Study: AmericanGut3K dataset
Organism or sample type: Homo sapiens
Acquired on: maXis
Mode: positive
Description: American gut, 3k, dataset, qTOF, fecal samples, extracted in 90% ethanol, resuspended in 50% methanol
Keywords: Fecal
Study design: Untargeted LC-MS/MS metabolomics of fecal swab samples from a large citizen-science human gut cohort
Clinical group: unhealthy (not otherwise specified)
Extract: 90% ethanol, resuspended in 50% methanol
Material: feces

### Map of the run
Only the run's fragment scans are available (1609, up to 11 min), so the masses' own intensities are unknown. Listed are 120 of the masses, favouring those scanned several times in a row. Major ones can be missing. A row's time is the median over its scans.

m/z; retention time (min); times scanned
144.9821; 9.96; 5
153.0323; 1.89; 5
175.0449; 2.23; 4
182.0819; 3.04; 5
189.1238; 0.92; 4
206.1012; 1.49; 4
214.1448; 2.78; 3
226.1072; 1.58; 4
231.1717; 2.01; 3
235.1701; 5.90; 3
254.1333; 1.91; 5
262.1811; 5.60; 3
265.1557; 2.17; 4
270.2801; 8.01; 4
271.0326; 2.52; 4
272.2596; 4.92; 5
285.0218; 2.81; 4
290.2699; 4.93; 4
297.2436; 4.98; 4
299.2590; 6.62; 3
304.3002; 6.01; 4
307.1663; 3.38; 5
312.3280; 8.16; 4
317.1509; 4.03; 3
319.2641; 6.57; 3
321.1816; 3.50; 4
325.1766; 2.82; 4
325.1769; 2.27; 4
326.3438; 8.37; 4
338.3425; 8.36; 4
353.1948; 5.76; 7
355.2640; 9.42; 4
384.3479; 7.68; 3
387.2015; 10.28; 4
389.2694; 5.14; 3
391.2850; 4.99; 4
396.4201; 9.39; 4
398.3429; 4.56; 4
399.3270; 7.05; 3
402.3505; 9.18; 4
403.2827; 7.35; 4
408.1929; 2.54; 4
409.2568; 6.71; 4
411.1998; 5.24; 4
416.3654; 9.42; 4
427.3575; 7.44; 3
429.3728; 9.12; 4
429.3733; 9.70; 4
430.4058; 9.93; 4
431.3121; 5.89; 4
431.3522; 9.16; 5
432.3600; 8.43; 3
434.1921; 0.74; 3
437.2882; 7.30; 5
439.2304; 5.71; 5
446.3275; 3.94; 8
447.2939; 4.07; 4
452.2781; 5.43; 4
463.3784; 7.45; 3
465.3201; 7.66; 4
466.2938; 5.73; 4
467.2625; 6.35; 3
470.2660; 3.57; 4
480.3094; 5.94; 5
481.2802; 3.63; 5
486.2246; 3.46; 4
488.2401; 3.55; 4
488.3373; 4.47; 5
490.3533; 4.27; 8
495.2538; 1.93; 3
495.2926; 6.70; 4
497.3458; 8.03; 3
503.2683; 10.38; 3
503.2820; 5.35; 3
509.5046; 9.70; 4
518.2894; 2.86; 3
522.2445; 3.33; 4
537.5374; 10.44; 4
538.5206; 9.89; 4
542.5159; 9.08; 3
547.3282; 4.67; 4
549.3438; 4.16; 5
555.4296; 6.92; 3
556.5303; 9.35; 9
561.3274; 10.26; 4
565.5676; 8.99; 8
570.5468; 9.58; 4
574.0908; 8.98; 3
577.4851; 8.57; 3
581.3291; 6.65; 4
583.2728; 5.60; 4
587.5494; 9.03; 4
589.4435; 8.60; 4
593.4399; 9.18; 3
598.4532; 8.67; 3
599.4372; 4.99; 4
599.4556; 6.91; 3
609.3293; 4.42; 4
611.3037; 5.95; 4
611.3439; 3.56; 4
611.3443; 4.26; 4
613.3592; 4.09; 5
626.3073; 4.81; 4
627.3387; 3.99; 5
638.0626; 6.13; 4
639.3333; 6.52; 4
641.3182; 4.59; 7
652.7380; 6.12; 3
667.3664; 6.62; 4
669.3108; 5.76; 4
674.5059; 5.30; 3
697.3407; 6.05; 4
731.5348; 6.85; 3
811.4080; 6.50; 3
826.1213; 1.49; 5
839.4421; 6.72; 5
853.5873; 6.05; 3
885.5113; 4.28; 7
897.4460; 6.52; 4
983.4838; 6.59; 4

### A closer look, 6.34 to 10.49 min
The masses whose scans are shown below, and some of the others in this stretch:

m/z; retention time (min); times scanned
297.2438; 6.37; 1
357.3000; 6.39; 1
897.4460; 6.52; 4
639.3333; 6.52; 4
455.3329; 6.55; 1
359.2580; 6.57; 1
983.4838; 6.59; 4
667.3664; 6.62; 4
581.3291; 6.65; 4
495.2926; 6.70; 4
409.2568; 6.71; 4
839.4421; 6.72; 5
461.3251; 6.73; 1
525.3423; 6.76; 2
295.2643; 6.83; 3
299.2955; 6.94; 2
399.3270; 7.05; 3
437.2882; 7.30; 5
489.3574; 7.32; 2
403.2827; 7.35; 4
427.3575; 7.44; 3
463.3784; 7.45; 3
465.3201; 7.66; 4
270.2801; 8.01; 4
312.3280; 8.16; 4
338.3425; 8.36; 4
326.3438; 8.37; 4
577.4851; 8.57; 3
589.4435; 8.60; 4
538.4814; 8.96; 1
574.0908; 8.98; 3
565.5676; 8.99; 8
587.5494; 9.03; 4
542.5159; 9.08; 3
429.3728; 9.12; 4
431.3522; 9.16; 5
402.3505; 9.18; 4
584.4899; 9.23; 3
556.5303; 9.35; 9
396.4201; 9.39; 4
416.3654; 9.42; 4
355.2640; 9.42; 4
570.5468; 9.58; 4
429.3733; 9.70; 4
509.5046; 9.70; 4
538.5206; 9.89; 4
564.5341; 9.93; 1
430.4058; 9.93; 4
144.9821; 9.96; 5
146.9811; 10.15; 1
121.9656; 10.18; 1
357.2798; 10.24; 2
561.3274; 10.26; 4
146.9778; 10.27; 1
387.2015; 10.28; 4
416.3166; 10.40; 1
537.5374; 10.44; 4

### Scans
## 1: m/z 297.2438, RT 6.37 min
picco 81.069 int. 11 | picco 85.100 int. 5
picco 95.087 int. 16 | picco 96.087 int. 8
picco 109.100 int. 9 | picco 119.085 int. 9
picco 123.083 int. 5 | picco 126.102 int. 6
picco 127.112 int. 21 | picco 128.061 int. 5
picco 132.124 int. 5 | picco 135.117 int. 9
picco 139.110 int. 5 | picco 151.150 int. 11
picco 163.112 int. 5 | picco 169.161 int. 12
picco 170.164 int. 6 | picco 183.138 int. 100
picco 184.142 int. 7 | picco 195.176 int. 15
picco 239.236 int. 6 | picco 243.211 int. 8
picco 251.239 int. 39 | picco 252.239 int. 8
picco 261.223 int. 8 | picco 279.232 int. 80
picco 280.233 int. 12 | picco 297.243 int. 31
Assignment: C18H33O3+; most likely C18H32O3 as [M+H]+. No structure assigned. A better scan would help confirm this. Estimated probability 0.78.
Assigned peaks:
- 85.100 C6H13+
- 109.100 C8H13+
- 119.085 C9H11+
- 127.112 C8H15O+
- 135.117 C10H15+
- 163.112 C11H15O+
- 183.138 C11H19O2+
- 239.236 C16H31O+ (loss of C2H2O2)
- 243.211 C18H27+ (loss of 3 H2O)
- 279.232 C18H31O2+ (loss of H2O)
- 297.243 C18H33O3+ precursor

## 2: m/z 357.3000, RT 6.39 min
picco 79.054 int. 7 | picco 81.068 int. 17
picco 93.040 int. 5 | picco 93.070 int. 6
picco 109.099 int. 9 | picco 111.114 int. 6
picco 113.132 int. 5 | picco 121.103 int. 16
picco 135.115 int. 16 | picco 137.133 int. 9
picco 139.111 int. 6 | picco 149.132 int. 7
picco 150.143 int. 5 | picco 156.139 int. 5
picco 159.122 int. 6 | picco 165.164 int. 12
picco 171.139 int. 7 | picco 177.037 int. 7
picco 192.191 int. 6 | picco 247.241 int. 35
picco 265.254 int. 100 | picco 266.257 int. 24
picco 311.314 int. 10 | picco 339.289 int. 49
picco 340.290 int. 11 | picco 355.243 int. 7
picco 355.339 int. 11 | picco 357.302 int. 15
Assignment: Tentative composition C21H41O4+. The call may need more than this one scan.

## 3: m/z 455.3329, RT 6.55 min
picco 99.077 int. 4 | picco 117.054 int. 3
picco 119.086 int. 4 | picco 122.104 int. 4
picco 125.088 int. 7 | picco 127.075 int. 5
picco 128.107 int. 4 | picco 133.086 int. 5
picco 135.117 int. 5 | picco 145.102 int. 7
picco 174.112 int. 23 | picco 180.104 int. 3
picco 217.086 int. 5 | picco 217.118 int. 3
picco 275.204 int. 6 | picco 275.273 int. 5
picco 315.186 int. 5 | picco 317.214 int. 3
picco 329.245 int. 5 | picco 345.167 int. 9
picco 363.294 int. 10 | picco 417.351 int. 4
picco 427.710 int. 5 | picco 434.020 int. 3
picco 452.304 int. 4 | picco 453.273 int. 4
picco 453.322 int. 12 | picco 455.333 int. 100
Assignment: By mass alone: 145.102 C11H13+, 135.117 C10H15+, 133.086 C6H13O3+, 117.054 C5H9O3+. Commonly read as 133.086 (polyethylene glycol unit), though other structures fit.

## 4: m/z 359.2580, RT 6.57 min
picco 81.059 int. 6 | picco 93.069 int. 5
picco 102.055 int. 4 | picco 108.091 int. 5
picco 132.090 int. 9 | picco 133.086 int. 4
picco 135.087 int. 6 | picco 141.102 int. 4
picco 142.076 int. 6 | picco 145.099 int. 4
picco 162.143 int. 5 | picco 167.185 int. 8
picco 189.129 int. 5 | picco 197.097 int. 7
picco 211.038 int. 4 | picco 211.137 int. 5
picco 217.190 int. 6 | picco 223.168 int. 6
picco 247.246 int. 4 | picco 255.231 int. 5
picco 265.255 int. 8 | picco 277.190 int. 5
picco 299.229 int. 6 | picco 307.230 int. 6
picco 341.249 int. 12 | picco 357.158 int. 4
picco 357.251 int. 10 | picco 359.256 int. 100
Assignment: Tentative composition C23H35O3+.

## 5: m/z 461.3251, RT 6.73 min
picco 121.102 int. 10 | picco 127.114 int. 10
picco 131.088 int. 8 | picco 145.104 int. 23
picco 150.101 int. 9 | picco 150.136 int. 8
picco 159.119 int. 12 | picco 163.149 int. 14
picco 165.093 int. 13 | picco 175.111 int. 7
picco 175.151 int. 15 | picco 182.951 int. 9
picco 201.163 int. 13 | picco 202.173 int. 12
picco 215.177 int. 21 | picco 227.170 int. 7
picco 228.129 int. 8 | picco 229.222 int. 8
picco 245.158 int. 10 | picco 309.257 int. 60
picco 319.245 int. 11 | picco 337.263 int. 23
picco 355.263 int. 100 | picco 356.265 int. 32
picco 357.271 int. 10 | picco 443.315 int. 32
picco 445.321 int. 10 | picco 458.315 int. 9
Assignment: Composition C28H45O5+; not identified further. Estimated probability 1.00. Likely class: Steroids and steroid derivatives.
Assigned peaks:
- 121.102 C9H13+
- 175.111 C12H15O+
- 201.163 C15H21+
- 309.257 C23H33+
- 355.263 C24H35O2+
- 443.315 C28H43O4+ (loss of H2O)

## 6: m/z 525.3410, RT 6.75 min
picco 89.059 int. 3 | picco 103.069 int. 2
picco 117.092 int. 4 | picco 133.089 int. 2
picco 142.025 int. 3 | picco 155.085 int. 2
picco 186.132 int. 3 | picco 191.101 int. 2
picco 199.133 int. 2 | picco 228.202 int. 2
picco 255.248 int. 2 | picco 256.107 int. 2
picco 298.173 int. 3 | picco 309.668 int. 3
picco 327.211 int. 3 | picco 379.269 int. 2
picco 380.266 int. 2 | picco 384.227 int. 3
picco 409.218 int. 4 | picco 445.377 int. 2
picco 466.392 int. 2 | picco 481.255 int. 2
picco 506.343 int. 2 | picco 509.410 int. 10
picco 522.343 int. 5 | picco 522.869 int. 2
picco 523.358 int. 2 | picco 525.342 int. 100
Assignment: By mass alone: 155.085 C12H11+, 117.092 C6H13O2+, 89.059 C4H9O2+. Commonly read as 89.059 (polyethylene glycol unit), though other structures fit.

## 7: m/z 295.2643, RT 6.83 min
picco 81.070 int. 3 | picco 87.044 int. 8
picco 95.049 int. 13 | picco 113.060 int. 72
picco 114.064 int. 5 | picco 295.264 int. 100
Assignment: Composition C19H35O2+; not identified further. Estimated probability 0.99.
Assigned peaks:
- 81.070 C6H9+
- 87.044 C4H7O2+
- 95.049 C6H7O+
- 113.060 C6H9O2+
- 295.264 C19H35O2+ precursor

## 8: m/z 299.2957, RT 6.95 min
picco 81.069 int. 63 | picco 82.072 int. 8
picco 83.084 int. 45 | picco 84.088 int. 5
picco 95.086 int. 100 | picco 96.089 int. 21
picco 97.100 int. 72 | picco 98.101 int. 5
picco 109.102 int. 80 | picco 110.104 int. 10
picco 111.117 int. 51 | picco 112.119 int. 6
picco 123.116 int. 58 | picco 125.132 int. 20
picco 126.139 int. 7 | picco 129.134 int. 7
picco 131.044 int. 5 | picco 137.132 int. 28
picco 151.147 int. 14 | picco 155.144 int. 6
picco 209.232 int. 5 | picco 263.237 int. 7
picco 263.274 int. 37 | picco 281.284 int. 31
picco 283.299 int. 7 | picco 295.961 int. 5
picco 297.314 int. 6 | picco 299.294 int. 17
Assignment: Composition C19H39O2+; not identified further. Estimated probability 1.00.
Assigned peaks:
- 81.069 C6H9+
- 95.086 C7H11+
- 97.100 C7H13+
- 109.102 C8H13+
- 111.117 C8H15+
- 123.116 C9H15+
- 125.132 C9H17+
- 137.132 C10H17+
- 151.147 C11H19+
- 263.274 C19H35+ (loss of 2 H2O)
- 281.284 C19H37O+ (loss of H2O)
- 299.294 C19H39O2+ precursor

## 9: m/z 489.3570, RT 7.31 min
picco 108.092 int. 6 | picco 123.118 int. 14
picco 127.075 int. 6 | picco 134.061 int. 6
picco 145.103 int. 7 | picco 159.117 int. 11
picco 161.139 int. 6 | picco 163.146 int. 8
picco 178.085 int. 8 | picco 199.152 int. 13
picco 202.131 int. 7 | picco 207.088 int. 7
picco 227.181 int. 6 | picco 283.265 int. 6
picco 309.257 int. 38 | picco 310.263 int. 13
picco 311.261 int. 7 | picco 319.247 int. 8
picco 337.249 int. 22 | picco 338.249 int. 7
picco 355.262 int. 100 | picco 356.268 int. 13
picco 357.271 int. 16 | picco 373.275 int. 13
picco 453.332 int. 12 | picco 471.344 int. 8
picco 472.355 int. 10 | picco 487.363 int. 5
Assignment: Composition C30H49O5+; not identified further. Estimated probability 0.99.
Structure candidates for C30H48O5 [M+H]+, most likely first:
- 21% COC(=O)CCC(C)C1CCC2C3C(=O)CC4CC(OC5CCCCO5)CCC4(C)C3CCC12C
- 5% COC(=O)CCC(C)C1CCC2C3CC(OC4CCCCO4)C4CC(=O)CCC4(C)C3CCC12C
- 74% something else
Assigned peaks:
- 127.075 C7H11O2+
- 159.117 C12H15+
- 309.257 C23H33+
- 319.247 C17H35O5+
- 355.262 C24H35O2+
- 373.275 C24H37O3+
- 453.332 C30H45O3+ (loss of 2 H2O)
- 471.344 C30H47O4+ (loss of H2O)

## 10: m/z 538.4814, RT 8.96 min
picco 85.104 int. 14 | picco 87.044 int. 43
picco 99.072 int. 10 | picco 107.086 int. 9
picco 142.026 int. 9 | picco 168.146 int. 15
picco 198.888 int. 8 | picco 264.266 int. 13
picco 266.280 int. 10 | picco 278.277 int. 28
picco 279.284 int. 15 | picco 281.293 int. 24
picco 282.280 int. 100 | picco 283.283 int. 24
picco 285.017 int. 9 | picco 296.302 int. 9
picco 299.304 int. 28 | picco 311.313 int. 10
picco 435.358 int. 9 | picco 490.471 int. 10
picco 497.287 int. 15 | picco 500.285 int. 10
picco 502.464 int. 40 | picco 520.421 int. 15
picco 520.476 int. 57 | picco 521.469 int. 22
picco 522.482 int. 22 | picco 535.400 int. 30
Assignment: Tentative composition C33H64NO4+.

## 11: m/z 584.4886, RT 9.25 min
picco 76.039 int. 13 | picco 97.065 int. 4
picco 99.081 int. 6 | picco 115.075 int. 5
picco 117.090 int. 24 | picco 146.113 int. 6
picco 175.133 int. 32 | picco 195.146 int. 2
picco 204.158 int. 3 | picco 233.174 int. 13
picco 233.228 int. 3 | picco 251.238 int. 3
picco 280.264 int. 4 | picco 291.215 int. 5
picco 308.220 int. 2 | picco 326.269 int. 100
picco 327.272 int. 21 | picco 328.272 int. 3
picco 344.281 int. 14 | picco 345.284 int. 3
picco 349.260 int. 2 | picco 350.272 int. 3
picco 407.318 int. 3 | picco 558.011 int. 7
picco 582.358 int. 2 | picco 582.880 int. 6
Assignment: C34H66NO6+; most likely C34H65NO6 as [M+H]+. No structure assigned. Estimated probability 0.93. Likely class: Carboxylic acids and derivatives.
Structure candidates for C34H65NO6 [M+H]+, most likely first:
- 19% CC(C)CCCCCCCCCCCC(CC(=O)NCC(=O)O)OC(=O)CC(O)CCCCCCCCCC(C)C (in silico)
- 81% something else
Assigned peaks:
- 76.039 C2H6NO2+
- 97.065 C6H9O+
- 115.075 C6H11O2+
- 117.090 C6H13O2+
- 175.133 C9H19O3+
- 233.174 C12H25O4+
- 280.264 C18H34NO+
- 291.215 C15H31O5+
- 326.269 C19H36NO3+
- 344.281 C19H38NO4+

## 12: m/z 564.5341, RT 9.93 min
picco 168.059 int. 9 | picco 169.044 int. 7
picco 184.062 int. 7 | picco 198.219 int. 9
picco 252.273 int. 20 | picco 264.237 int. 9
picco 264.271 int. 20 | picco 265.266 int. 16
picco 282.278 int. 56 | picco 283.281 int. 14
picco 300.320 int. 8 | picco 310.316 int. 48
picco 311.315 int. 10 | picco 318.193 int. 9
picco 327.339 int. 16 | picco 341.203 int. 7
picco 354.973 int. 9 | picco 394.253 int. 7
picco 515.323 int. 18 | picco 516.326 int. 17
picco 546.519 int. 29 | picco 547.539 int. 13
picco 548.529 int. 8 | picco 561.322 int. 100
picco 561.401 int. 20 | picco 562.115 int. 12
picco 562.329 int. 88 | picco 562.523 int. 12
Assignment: Tentative composition C36H70NO3+. Much of the strong signal is not assigned to this ion.

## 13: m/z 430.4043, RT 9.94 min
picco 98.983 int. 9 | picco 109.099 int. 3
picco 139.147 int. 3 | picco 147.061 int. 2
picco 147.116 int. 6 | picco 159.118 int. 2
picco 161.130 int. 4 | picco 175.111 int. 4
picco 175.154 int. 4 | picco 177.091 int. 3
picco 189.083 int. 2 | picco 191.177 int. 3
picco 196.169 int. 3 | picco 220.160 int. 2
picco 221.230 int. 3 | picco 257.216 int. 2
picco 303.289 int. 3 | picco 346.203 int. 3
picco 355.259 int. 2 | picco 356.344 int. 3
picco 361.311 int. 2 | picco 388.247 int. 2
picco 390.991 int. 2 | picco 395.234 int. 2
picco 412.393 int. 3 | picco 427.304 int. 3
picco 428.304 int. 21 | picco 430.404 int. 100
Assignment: Tentative composition C29H52NO+. A better scan would help confirm this.

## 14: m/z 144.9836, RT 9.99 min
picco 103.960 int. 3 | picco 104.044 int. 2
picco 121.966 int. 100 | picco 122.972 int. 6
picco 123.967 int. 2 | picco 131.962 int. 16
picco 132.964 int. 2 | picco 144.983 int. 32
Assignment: Tentative composition C5H2N2NaS+. A better scan would help confirm this. Much of the strong signal is not assigned to this ion.

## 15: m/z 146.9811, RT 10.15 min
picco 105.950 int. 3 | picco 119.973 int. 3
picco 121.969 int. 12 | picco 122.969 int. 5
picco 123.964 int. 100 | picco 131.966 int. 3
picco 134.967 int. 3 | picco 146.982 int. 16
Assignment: Likely inorganic or metal-containing ion. Estimated probability 0.80.

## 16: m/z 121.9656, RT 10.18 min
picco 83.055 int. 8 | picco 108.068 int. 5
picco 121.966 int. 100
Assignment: Likely inorganic or metal-containing ion. A better scan would help confirm this. Estimated probability 0.52.

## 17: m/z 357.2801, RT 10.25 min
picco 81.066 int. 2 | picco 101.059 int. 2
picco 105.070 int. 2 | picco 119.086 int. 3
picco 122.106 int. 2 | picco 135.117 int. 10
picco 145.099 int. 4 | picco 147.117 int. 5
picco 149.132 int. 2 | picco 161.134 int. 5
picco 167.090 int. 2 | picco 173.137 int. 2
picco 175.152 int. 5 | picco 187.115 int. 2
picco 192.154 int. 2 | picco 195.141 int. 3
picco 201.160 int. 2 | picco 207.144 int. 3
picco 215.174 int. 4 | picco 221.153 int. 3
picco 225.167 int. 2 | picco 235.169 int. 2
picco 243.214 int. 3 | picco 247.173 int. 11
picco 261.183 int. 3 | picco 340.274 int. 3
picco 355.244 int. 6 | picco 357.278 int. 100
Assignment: Tentative composition C24H37O2+.

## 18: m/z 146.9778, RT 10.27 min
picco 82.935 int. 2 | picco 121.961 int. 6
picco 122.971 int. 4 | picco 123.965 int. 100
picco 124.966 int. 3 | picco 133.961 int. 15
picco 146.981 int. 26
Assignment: Likely inorganic or metal-containing ion. Estimated probability 0.80.

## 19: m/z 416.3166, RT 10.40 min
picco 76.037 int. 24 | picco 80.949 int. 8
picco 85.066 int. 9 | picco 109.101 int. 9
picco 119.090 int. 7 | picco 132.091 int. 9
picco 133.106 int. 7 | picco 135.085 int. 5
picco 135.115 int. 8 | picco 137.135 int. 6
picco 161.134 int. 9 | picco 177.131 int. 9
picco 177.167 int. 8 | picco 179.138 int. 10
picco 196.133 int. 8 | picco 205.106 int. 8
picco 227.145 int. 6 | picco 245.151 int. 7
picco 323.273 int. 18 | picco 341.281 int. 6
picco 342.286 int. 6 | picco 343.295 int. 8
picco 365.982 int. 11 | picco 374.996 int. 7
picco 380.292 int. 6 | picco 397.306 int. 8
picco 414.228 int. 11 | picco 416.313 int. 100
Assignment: Tentative composition C26H42NO3+.

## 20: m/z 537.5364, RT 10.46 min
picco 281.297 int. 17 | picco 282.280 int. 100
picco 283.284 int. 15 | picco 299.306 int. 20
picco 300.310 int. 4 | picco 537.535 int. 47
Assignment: Composition C34H69N2O2+; not identified further. A better scan would help confirm this.

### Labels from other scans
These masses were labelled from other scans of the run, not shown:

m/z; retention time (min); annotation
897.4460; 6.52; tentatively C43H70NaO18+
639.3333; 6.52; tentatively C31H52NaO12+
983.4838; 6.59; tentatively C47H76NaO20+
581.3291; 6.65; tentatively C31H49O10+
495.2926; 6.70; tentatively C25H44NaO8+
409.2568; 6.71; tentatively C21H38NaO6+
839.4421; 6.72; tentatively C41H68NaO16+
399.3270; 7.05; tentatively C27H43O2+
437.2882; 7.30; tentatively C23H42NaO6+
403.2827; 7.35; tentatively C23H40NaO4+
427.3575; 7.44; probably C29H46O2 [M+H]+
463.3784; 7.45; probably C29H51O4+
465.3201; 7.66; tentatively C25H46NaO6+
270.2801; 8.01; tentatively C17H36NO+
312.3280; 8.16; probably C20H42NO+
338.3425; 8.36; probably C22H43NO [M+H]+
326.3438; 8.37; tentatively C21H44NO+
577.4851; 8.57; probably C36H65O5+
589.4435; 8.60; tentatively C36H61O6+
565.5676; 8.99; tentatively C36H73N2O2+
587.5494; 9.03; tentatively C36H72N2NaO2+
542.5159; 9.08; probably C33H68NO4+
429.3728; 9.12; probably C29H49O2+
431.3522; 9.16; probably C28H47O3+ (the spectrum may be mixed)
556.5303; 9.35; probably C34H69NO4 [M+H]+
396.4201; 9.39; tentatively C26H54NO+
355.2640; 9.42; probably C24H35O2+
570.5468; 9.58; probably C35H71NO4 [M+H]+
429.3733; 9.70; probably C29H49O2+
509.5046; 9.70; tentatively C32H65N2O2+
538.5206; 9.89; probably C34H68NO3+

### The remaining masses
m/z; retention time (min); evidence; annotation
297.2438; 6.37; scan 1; probably C18H32O3 [M+H]+
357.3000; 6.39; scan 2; tentatively C21H41O4+
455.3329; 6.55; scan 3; not assigned
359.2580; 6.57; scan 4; tentatively C23H35O3+
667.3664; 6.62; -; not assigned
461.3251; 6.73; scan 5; C28H45O5+
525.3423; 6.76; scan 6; not assigned
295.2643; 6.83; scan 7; C19H35O2+
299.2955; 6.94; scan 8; C19H39O2+
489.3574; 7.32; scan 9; C30H49O5+
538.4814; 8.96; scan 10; tentatively C33H64NO4+
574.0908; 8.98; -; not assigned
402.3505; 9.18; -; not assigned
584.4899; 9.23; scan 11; probably C34H65NO6 [M+H]+
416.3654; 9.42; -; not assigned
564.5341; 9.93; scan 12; tentatively C36H70NO3+ (the spectrum may be mixed)
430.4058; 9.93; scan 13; tentatively C29H52NO+
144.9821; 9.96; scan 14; tentatively C5H2N2NaS+ (the spectrum may be mixed)
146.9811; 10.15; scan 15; probably an inorganic or metal-containing ion
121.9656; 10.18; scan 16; probably an inorganic or metal-containing ion
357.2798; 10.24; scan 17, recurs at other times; tentatively C24H37O2+ (perhaps background, or a peak's tail)
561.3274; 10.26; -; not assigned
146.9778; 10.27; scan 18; probably an inorganic or metal-containing ion
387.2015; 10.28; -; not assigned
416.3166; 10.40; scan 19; tentatively C26H42NO3+
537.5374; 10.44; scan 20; probably C34H69N2O2+